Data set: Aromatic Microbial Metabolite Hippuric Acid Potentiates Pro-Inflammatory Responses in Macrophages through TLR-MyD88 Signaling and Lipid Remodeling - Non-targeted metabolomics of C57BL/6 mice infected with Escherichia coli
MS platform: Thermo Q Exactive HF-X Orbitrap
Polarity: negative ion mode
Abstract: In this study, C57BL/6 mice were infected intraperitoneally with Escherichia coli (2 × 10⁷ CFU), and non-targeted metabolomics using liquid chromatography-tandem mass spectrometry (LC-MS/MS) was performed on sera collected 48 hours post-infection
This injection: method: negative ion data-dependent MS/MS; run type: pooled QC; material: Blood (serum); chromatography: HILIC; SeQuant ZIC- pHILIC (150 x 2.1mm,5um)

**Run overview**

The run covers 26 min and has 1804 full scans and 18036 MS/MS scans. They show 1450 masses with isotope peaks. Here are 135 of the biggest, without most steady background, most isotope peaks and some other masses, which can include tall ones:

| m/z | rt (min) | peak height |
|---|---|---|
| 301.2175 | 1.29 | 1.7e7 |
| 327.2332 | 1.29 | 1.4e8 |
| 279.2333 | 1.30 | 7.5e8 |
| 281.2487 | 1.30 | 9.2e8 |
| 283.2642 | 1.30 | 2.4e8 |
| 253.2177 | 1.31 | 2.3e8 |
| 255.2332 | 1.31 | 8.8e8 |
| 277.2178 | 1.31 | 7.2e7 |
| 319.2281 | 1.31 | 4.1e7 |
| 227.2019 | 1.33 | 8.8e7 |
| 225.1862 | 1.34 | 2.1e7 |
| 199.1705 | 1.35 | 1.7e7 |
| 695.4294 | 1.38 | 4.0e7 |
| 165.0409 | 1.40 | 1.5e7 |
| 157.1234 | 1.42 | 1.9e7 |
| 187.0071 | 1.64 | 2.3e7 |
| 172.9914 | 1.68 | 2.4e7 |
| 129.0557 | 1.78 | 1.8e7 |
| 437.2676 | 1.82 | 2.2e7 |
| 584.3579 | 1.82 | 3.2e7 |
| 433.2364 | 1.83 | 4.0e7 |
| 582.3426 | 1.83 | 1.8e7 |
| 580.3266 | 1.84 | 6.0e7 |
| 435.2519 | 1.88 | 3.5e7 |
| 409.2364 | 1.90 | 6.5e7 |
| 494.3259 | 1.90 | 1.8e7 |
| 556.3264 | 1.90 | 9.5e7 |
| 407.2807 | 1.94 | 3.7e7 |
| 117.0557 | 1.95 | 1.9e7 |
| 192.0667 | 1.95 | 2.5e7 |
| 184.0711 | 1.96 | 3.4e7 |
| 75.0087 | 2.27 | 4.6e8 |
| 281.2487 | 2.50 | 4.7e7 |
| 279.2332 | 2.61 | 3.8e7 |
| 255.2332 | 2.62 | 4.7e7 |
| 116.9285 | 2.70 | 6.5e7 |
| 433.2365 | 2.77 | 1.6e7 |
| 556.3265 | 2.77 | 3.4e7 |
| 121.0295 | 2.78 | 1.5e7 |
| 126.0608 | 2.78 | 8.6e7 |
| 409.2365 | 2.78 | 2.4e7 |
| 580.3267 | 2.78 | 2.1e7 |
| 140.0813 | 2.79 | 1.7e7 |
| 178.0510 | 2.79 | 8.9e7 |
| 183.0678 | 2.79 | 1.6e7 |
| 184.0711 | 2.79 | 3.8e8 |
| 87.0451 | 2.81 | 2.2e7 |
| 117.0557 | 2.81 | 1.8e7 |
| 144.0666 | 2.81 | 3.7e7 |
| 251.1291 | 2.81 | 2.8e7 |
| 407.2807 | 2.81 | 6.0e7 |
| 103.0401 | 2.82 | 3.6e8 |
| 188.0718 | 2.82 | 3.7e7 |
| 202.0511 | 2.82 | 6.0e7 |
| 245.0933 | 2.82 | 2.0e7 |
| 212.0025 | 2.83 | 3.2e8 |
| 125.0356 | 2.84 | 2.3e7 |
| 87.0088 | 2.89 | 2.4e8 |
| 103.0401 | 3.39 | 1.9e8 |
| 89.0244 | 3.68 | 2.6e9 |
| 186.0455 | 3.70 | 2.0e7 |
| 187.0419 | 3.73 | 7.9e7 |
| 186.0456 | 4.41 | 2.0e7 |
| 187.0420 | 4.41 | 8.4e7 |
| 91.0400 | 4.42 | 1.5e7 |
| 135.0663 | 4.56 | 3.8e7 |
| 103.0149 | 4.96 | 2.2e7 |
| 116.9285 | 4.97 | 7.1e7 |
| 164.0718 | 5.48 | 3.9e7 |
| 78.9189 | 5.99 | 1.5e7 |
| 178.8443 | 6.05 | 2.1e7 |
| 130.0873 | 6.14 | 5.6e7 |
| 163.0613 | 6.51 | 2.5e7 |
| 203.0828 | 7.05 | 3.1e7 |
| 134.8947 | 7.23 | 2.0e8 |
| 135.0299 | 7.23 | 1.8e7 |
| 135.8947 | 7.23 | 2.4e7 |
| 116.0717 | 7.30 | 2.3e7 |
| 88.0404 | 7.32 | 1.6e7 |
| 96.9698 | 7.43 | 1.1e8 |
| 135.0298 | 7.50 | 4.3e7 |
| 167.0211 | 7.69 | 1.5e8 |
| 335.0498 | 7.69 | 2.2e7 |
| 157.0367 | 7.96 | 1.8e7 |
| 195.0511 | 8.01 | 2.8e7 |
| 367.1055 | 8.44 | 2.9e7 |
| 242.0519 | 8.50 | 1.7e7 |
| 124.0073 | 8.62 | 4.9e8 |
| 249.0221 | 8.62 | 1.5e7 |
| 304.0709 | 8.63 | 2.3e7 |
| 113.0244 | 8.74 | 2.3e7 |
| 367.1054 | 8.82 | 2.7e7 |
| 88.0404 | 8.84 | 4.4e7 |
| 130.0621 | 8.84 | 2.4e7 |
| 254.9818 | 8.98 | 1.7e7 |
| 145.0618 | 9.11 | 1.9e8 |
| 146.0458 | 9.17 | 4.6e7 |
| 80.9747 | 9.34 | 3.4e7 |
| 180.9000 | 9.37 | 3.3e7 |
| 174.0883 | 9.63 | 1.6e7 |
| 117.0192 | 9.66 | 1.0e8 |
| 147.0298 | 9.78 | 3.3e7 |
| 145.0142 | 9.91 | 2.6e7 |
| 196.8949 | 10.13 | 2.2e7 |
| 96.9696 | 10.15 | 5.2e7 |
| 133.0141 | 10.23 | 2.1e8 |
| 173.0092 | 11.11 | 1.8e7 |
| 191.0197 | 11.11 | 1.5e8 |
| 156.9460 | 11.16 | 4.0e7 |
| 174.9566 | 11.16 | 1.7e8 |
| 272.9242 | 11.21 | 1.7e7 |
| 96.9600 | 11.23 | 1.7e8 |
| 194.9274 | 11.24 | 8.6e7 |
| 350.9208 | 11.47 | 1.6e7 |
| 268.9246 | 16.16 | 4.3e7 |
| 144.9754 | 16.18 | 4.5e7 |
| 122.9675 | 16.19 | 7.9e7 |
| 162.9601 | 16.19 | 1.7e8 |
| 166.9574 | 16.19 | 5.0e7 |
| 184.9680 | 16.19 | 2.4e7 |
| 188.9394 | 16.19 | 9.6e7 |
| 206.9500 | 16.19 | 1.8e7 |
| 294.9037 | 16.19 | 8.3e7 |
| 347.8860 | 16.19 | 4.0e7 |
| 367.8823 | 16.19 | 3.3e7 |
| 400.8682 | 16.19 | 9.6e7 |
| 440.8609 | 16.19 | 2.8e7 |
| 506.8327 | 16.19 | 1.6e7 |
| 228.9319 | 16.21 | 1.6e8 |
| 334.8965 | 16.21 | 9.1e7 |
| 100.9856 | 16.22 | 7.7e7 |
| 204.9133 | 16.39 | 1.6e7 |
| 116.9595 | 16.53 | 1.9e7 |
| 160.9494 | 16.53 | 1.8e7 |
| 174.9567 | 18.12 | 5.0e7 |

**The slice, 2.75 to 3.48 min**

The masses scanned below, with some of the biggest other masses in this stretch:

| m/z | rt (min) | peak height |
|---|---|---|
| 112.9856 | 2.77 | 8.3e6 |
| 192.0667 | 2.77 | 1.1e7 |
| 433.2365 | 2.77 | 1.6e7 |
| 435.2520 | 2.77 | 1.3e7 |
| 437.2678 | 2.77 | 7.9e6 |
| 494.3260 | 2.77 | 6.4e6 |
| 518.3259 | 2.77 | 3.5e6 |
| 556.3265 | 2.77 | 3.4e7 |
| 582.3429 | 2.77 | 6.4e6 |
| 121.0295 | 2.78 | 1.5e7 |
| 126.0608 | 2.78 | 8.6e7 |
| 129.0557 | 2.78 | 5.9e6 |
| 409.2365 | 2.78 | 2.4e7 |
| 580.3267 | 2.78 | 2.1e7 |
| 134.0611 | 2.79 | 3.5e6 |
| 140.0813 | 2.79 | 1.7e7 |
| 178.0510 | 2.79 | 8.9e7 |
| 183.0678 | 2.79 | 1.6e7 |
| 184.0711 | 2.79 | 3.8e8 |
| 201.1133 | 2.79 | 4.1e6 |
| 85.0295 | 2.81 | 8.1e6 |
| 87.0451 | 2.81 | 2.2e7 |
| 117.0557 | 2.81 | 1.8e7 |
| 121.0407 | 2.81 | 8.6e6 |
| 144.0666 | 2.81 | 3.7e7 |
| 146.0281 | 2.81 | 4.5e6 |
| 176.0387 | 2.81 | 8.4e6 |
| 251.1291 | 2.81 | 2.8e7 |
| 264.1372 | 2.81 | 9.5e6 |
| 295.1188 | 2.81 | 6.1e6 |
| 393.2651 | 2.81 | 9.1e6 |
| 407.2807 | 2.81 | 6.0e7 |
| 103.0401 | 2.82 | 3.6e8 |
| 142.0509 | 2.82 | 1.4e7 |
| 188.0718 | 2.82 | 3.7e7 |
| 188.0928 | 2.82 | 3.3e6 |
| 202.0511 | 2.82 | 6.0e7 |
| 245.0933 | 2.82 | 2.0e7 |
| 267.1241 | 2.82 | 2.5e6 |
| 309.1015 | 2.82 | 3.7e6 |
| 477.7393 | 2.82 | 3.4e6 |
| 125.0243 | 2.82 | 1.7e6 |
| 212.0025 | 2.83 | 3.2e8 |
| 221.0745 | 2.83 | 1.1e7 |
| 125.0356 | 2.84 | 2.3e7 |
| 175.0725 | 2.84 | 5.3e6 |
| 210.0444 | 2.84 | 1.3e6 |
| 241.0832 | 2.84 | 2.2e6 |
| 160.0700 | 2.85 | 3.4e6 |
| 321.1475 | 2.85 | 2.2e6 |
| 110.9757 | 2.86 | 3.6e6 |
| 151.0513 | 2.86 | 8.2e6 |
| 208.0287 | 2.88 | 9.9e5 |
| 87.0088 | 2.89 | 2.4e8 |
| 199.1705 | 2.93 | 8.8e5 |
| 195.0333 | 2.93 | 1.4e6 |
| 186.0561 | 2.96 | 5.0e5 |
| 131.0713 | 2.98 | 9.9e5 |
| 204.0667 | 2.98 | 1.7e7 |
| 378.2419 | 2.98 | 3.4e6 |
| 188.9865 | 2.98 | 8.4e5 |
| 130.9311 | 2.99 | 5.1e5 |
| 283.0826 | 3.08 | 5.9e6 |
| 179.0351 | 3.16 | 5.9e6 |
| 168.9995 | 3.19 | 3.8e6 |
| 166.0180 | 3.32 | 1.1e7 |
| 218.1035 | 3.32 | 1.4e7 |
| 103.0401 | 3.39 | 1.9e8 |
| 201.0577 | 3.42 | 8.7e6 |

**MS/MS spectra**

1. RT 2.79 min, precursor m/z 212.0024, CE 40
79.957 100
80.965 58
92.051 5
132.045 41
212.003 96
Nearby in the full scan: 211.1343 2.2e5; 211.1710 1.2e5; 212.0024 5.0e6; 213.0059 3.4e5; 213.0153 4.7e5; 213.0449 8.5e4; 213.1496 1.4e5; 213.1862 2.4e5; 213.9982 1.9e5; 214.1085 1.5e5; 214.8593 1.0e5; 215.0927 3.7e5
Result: Indoxyl sulfate, C8H7NO4S, [M-H]-, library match (level 2). SMILES O=S(=O)(O)Oc1c[nH]c2ccccc12.
Peaks:
- 80.965 = HO3S- loss of C8H5NO
- 92.051 = C6H6N- loss of C2O4S
- 132.045 = C8H6NO- loss of SO3
- 212.003 = C8H6NO4S- precursor

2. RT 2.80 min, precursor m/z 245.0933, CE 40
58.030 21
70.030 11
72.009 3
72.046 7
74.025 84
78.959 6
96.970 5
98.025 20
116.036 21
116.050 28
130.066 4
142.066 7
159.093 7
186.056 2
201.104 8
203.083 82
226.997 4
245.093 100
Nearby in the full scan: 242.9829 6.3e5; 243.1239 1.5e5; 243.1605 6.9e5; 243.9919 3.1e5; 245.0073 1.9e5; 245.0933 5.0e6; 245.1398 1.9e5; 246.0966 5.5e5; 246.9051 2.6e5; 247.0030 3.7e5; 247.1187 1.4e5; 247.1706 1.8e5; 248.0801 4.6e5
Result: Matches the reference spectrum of N-Acetyltryptophan. Formula C13H14N2O3, ion [M-H]-, structure CC(=O)NC(Cc1c[nH]c2ccccc12)C(=O)O.
Peaks:
- 58.030 = C2H4NO- loss of C11H9NO2
- 70.030 = C3H4NO- loss of C10H9NO2
- 72.009 = C2H2NO2- loss of C11H11NO
- 72.046 = C3H6NO- loss of C10H7NO2
- 74.025 = C2H4NO2- glycinate
- 98.025 = C4H4NO2- loss of C9H9NO
- 116.036 = C4H6NO3- loss of C9H7N
- 116.050 = C8H6N- loss of C5H7NO3
- 130.066 = C9H8N- loss of C4H5NO3
- 142.066 = C10H8N- loss of C3H5NO3
- 159.093 = C10H11N2- loss of C3H2O3
- 186.056 = C11H8NO2- loss of C2H5NO
- 201.104 = C12H13N2O- loss of CO2
- 203.083 = C11H11N2O2- loss of C2H2O
- 245.093 = C13H13N2O3- precursor

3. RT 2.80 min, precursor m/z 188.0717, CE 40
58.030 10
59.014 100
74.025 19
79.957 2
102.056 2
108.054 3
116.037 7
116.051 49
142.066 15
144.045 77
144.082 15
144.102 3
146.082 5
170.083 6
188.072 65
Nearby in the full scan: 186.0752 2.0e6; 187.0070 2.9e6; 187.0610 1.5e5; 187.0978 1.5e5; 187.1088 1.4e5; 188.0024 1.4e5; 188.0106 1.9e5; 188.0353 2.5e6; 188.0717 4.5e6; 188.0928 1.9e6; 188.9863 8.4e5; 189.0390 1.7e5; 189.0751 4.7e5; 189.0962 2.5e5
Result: Ion formula C11H10NO2-; adduct and structure open.
Peaks:
- 58.030 = C2H4NO- loss of C9H6O
- 59.014 = C2H3O2- loss of C9H7N
- 74.025 = C2H4NO2- loss of C9H6
- 116.051 = C8H6N- loss of C3H4O2
- 142.066 = C10H8N- loss of CH2O2
- 144.045 = C9H6NO- loss of C2H4O
- 144.082 = C10H10N- loss of CO2
- 188.072 = C11H10NO2- precursor

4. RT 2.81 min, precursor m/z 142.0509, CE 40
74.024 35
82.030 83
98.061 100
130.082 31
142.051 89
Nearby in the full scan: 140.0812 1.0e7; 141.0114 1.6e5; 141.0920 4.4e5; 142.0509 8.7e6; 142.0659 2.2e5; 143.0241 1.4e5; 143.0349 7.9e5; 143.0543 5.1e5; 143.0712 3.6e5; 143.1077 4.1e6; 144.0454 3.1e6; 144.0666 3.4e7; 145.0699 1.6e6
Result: Ion formula C6H8NO3-; adduct and structure open.
Peaks:
- 74.024 = C2H4NO2- loss of C4H4O
- 82.030 = C4H4NO- loss of C2H4O2
- 98.061 = C5H8NO- loss of CO2
- 142.051 = C6H8NO3- precursor

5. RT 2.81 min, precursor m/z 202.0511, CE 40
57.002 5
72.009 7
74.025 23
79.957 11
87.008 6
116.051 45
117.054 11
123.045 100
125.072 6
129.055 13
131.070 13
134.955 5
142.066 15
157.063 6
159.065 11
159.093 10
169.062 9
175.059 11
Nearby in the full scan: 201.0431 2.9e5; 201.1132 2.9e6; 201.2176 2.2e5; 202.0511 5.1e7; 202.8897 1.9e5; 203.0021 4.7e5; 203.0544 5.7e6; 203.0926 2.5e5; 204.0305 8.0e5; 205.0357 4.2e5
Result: Ion formula C11H8NO3-; adduct and structure open.

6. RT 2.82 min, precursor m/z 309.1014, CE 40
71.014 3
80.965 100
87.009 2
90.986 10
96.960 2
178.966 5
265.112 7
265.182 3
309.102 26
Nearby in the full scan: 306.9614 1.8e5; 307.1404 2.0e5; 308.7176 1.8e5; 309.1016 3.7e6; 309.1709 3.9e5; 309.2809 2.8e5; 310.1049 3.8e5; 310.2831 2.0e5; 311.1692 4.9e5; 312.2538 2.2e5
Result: C12H21O7S-; most likely C12H22O7S as [M-H]-. No structure assigned. Likely class: Fatty Acyls.
Peaks:
- 80.965 = HO3S-
- 90.986 = C2H3O2S-
- 178.966 = C4H3O6S- loss of C8H18O
- 265.112 = C11H21O5S- loss of CO2
- 309.102 = C12H21O7S- precursor

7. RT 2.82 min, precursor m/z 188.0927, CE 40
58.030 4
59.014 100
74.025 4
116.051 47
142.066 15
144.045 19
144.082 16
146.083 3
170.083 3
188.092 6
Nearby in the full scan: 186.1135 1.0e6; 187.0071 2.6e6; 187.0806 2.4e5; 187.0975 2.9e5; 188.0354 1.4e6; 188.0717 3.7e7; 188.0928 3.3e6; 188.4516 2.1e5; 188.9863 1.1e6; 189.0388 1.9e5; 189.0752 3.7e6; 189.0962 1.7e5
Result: Ion formula C8H14NO4-; adduct and structure open.
Peaks:
- 58.030 = C2H4NO- loss of C6H10O3
- 59.014 = C2H3O2- loss of C6H11NO2
- 74.025 = C2H4NO2- loss of C6H10O2
- 116.051 = C8H6N-
- 188.092 = C8H14NO4- precursor

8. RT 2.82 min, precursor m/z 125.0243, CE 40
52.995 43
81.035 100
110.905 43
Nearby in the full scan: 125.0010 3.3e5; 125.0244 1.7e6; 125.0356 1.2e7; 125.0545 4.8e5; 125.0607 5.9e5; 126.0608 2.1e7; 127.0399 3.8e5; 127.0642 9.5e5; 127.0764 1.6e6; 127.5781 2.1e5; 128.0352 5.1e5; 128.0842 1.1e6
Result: C6H5O3-; most likely C6H6O3 as [M-H]-. No structure assigned.
Possible structures for C6H6O3 [M-H]- (probability):
- 0.16 4-Hydroxy-6-methyl-2-pyrone, Cc1cc(O)cc(=O)o1
- 0.84 something else
Peaks:
- 81.035 = C5H5O- loss of CO2

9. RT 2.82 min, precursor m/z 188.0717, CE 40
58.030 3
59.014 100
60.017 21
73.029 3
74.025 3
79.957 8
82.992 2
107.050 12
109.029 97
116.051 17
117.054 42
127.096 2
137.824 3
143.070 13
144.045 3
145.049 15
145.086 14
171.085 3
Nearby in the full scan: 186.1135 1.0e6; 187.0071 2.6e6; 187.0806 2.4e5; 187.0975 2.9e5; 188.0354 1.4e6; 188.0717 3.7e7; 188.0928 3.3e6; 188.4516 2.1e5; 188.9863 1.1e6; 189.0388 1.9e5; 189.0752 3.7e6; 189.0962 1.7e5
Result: Ion formula C11H10NO2-; adduct and structure open.
Peaks:
- 59.014 = C2H3O2- loss of C9H7N
- 107.050 = C7H7O- loss of C4H3NO
- 109.029 = C6H5O2- loss of C5H5N
- 116.051 = C8H6N- loss of C3H4O2

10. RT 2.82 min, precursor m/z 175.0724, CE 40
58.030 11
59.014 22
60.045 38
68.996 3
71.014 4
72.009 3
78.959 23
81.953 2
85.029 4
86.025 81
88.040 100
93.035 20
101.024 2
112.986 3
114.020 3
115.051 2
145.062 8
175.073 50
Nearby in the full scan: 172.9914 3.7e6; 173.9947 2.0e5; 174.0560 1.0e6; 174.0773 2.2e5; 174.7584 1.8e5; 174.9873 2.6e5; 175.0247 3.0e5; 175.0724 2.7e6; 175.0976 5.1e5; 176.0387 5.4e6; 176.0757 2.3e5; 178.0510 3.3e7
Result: Ion formula C6H11N2O4-; adduct and structure open.
Peaks:
- 58.030 = C2H4NO- loss of C4H7NO3
- 59.014 = C2H3O2- loss of C4H8N2O2
- 60.045 = C2H6NO- loss of C4H5NO3
- 86.025 = C3H4NO2- loss of C3H7NO2
- 88.040 = C3H6NO2- loss of C3H5NO2
- 145.062 = C5H9N2O3- loss of CH2O
- 175.073 = C6H11N2O4- precursor

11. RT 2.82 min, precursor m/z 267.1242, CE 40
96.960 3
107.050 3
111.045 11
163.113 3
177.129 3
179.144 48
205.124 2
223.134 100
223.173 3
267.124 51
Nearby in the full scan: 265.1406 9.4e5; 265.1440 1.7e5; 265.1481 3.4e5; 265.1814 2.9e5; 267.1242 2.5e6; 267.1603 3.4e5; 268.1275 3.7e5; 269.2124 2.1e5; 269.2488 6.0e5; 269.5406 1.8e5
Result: C14H19O5-; most likely C14H20O5 as [M-H]-. No structure assigned.
Possible structures for C14H20O5 [M-H]- (probability):
- 0.45 CCCCCc1oc(CCC(=O)O)c(C(=O)O)c1C
- 0.04 2-(2-carboxyethyl)-4,5-dipropylfuran-3-carboxylic acid, CCCc1oc(CCC(=O)O)c(C(=O)O)c1CCC
- 0.51 something else
Peaks:
- 111.045 = C6H7O2- loss of C8H12O3
- 179.144 = C12H19O- loss of C2O4
- 223.134 = C13H19O3- loss of CO2
- 267.124 = C14H19O5- precursor

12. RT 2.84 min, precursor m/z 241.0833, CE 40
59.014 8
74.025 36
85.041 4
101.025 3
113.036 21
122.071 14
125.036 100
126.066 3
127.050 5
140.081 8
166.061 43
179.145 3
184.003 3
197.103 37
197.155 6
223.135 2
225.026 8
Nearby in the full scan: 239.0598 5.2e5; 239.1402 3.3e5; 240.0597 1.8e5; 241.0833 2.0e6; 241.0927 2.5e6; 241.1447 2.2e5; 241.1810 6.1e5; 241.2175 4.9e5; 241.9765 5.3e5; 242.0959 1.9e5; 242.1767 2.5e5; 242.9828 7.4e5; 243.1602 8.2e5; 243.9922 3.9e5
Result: C10H13N2O5-; most likely C10H14N2O5 as [M-H]-. No structure assigned. The spectrum may be mixed.
Possible structures for C10H14N2O5 [M-H]- (probability):
- 0.12 Thymidine, Cc1cn(C2CC(O)C(CO)O2)c(=O)[nH]c1=O
- 0.05 Cc1cn(CC2OCC(CO)O2)c(=O)[nH]c1=O
- 0.03 Cc1cn(C2OCC(CO)C2O)c(=O)[nH]c1=O
- 0.80 something else
Peaks:
- 59.014 = C2H3O2- loss of C8H10N2O3
- 74.025 = C2H4NO2- loss of C8H9NO3
- 85.041 = C3H5N2O- loss of C7H8O4
- 113.036 = C4H5N2O2- loss of C6H8O3
- 125.036 = C5H5N2O2- loss of C5H8O3

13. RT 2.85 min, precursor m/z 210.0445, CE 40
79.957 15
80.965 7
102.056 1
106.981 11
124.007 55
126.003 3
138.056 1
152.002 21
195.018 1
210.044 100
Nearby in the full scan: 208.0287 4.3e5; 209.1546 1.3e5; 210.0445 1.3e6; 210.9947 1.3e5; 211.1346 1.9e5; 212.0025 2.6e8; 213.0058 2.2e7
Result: C6H12NO5S-; most likely C6H13NO5S as [M-H]-. No structure assigned.
Possible structures for C6H13NO5S [M-H]- (probability):
- 0.05 2-(2-hydroxybutanoylamino)ethanesulfonic acid, CCC(O)C(=O)NCCS(=O)(=O)O (in silico)
- 0.05 CC(C)(O)C(=O)NCCS(=O)(=O)O (in silico)
- 0.90 something else
Peaks:
- 80.965 = HO3S- loss of C6H11NO2
- 106.981 = C2H3O3S- loss of C4H9NO2
- 124.007 = C2H6NO3S- loss of C4H6O2
- 152.002 = C3H6NO4S- loss of C3H6O
- 210.044 = C6H12NO5S- precursor

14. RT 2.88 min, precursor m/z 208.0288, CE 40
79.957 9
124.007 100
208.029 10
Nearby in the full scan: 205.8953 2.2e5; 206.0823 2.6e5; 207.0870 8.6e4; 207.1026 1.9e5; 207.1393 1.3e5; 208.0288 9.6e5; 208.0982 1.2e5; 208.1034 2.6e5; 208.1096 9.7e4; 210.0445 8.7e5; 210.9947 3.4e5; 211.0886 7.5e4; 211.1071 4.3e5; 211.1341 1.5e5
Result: Ion formula C6H10NO5S-; adduct and structure open.
Peaks:
- 124.007 = C2H6NO3S- loss of C4H4O2
- 208.029 = C6H10NO5S- precursor

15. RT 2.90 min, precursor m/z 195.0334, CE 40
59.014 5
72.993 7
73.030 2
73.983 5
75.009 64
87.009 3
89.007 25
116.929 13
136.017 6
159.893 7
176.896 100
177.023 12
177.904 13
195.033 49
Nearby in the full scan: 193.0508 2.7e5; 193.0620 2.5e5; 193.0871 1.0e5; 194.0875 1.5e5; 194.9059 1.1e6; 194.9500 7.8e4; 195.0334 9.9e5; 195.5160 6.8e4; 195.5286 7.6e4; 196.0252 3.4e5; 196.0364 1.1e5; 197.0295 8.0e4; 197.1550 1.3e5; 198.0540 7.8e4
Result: C6H11O5S-; most likely C6H12O5S as [M-H]-. No structure assigned. The spectrum may be mixed.

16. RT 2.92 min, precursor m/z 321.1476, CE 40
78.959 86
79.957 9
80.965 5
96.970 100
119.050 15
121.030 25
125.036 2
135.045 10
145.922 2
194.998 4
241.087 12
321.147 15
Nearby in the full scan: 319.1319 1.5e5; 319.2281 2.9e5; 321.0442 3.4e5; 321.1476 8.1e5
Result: C14H26O6P-; most likely C14H27O6P as [M-H]-. No structure assigned.
Peaks:
- 78.959 = O3P-
- 96.970 = H2O4P-
- 119.050 = C8H7O-
- 121.030 = C7H5O2-
- 135.045 = C8H7O2-
- 321.147 = C14H26O6P- precursor

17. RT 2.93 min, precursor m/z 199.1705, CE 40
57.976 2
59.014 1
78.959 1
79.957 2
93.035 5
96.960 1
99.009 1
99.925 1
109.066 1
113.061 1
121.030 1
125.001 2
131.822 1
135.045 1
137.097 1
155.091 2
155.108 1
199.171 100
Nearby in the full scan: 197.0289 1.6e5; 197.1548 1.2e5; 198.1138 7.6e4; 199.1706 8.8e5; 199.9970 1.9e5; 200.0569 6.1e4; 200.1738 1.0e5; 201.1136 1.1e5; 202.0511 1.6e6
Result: Ion formula C12H23O2-; adduct and structure open.

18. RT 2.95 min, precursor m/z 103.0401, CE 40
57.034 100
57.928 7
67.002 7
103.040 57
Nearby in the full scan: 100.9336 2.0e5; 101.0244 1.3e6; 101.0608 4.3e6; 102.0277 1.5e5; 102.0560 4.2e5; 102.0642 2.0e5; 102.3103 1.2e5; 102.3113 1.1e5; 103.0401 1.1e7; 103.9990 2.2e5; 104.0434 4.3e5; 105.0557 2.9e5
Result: Ion formula C4H7O3-; adduct and structure open.
Peaks:
- 57.034 = C3H5O- loss of CH2O2
- 103.040 = C4H7O3- precursor

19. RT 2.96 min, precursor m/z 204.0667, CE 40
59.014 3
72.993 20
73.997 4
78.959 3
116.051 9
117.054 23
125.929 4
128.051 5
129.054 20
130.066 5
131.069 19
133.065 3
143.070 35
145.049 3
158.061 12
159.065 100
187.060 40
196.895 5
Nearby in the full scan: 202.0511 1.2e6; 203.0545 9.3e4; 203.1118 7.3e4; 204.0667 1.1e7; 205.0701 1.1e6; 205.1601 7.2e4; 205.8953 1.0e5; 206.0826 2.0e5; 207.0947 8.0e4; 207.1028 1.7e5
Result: Ion formula C11H10NO3-; adduct and structure open. Much of the strong signal is not assigned to this ion.

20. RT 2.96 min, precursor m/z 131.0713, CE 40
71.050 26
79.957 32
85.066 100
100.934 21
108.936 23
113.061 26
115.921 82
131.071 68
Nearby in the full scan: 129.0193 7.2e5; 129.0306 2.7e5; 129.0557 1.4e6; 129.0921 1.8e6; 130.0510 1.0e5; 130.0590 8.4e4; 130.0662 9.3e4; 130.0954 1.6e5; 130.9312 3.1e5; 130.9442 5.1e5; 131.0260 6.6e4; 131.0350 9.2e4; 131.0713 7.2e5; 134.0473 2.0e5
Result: Ion formula C6H11O3-; adduct and structure open. This scan alone may not settle the call. The spectrum may be mixed.

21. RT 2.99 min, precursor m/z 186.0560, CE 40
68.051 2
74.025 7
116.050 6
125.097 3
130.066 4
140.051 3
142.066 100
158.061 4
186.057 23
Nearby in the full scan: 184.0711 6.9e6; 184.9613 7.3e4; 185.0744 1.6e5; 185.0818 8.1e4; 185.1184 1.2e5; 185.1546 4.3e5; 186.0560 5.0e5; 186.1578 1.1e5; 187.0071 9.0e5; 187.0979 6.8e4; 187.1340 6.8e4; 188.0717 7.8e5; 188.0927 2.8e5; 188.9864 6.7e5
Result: C11H8NO2-; most likely C11H9NO2 as [M-H]-. No structure assigned.
Peaks:
- 116.050 = C8H6N- loss of C3H2O2
- 130.066 = C9H8N- loss of C2O2
- 142.066 = C10H8N- loss of CO2
- 186.057 = C11H8NO2- precursor

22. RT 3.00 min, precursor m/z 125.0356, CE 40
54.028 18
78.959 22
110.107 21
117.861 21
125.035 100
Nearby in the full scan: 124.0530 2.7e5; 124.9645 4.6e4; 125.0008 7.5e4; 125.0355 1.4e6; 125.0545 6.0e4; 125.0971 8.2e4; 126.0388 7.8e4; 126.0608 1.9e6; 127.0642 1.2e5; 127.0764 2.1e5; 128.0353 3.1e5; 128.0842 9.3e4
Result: Best ion formula, uncertain: C5H5N2O2-.

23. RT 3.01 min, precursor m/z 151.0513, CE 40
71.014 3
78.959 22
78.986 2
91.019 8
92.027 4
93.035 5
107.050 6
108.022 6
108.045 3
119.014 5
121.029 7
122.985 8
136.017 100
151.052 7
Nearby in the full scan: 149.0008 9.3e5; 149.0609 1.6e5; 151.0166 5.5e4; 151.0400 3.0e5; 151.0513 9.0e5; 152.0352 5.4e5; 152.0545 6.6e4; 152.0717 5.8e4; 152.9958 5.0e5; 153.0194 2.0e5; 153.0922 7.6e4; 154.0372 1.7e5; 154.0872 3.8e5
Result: C7H7N2O2-; most likely C7H8N2O2 as [M-H]-. No structure assigned. Much of the strong signal is not assigned to this ion.

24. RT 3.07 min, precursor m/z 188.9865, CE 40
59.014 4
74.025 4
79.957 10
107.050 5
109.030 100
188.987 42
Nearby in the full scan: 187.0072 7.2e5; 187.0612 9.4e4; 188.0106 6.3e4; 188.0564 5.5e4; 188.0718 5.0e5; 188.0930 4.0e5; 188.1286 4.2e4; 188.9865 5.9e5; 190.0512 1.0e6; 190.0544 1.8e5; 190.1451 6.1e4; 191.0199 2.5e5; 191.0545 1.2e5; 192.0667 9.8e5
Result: C6H5O5S-; most likely C6H6O5S as [M-H]-. No structure assigned.
Possible structures for C6H6O5S [M-H]- (probability):
- 0.13 Pyrocatechol sulfate, O=S(=O)(O)Oc1ccccc1O
- 0.08 resorcinol sulfate, O=S(=O)(O)Oc1cccc(O)c1
- 0.04 Quinol sulfate, O=S(=O)(O)Oc1ccc(O)cc1
- 0.75 something else
Peaks:
- 59.014 = C2H3O2- loss of C4H2O3S
- 109.030 = C6H5O2- loss of SO3
- 188.987 = C6H5O5S- precursor

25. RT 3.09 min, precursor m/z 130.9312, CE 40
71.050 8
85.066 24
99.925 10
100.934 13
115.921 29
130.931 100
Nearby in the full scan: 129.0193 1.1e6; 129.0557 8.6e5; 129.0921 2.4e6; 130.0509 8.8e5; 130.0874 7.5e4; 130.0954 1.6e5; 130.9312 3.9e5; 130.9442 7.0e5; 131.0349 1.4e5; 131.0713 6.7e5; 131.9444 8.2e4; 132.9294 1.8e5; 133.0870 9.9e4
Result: Reads as inorganic or metal-containing ion. The spectrum may be mixed.

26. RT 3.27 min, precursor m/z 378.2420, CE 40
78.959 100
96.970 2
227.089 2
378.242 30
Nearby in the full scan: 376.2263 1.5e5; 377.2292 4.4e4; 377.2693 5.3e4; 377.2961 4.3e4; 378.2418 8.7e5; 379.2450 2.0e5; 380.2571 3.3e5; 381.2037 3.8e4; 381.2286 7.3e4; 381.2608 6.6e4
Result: Probably SPBP 18:1;O2, C18H38NO5P, as [M-H]-.
Peaks:
- 78.959 = O3P-
- 378.242 = C18H37NO5P- precursor

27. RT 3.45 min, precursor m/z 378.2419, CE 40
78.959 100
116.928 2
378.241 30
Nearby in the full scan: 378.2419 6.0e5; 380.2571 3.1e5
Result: Probably SPBP 18:1;O2, C18H38NO5P, as [M-H]-.
Peaks:
- 78.959 = O3P-
- 378.241 = C18H37NO5P- precursor

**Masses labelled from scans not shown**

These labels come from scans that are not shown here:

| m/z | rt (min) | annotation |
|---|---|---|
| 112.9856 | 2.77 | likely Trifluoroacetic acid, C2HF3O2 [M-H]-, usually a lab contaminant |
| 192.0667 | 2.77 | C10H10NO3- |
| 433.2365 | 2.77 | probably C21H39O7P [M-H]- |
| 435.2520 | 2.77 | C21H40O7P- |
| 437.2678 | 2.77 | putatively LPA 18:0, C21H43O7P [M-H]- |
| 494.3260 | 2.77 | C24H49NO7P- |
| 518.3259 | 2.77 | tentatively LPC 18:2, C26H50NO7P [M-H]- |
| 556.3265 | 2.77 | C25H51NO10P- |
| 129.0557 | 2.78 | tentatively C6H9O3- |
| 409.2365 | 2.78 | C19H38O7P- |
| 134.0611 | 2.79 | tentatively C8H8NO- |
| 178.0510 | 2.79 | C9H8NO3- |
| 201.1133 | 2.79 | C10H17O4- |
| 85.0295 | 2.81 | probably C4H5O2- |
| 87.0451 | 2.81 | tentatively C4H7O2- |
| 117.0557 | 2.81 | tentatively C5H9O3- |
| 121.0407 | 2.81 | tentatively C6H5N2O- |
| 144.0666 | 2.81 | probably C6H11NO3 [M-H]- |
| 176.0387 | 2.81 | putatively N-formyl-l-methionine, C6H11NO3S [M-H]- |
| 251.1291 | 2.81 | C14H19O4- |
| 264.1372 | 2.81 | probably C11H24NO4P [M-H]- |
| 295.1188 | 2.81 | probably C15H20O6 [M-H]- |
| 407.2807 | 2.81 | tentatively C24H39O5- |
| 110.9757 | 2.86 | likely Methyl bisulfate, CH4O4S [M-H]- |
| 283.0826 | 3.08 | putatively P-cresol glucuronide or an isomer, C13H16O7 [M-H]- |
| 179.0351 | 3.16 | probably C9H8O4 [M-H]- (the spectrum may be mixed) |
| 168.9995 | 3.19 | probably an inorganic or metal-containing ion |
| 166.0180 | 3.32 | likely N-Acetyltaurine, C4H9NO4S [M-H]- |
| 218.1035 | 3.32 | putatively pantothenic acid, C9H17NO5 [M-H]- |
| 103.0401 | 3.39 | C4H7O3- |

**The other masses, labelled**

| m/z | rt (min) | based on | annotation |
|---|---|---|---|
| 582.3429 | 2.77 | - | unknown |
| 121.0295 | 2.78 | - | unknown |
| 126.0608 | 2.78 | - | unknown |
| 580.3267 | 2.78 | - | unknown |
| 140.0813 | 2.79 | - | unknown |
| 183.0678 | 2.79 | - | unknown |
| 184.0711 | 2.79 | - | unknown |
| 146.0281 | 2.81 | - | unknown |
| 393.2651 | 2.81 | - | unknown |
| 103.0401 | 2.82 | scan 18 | C4H7O3- |
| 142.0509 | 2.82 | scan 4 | C6H8NO3- |
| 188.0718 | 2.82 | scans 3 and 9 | C11H10NO2- |
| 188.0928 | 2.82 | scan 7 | C8H14NO4- |
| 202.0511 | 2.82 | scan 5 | probably C11H8NO3- |
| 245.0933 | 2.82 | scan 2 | putatively N-Acetyltryptophan, C13H14N2O3 [M-H]- |
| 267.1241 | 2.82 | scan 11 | probably C14H20O5 [M-H]- |
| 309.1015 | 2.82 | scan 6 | probably C12H22O7S [M-H]- |
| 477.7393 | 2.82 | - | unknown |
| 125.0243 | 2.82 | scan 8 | probably C6H6O3 [M-H]- |
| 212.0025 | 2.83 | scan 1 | putatively Indoxyl sulfate, C8H7NO4S [M-H]- |
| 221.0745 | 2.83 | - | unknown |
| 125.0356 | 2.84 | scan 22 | tentatively C5H5N2O2- |
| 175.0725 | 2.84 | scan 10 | C6H11N2O4- |
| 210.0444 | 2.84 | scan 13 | probably C6H13NO5S [M-H]- |
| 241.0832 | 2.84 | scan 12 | probably C10H14N2O5 [M-H]- (the spectrum may be mixed) |
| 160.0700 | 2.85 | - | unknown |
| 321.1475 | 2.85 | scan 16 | probably C14H27O6P [M-H]- |
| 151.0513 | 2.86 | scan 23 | probably C7H8N2O2 [M-H]- (the spectrum may be mixed) |
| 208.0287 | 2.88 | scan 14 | C6H10NO5S- |
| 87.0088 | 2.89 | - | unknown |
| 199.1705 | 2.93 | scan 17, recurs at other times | probably C12H23O2- (perhaps background, or a peak's tail) |
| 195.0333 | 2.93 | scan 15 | probably C6H12O5S [M-H]- (the spectrum may be mixed) |
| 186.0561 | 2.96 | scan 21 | probably C11H9NO2 [M-H]- |
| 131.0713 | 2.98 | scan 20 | probably C6H11O3- (the spectrum may be mixed) |
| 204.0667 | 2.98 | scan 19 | probably C11H10NO3- (the spectrum may be mixed) |
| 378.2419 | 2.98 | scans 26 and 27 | likely SPBP 18:1;O2, C18H38NO5P [M-H]- |
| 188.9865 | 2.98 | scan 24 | probably C6H6O5S [M-H]- |
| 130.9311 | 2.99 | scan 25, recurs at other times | probably an inorganic or metal-containing ion (perhaps background, or a peak's tail) |
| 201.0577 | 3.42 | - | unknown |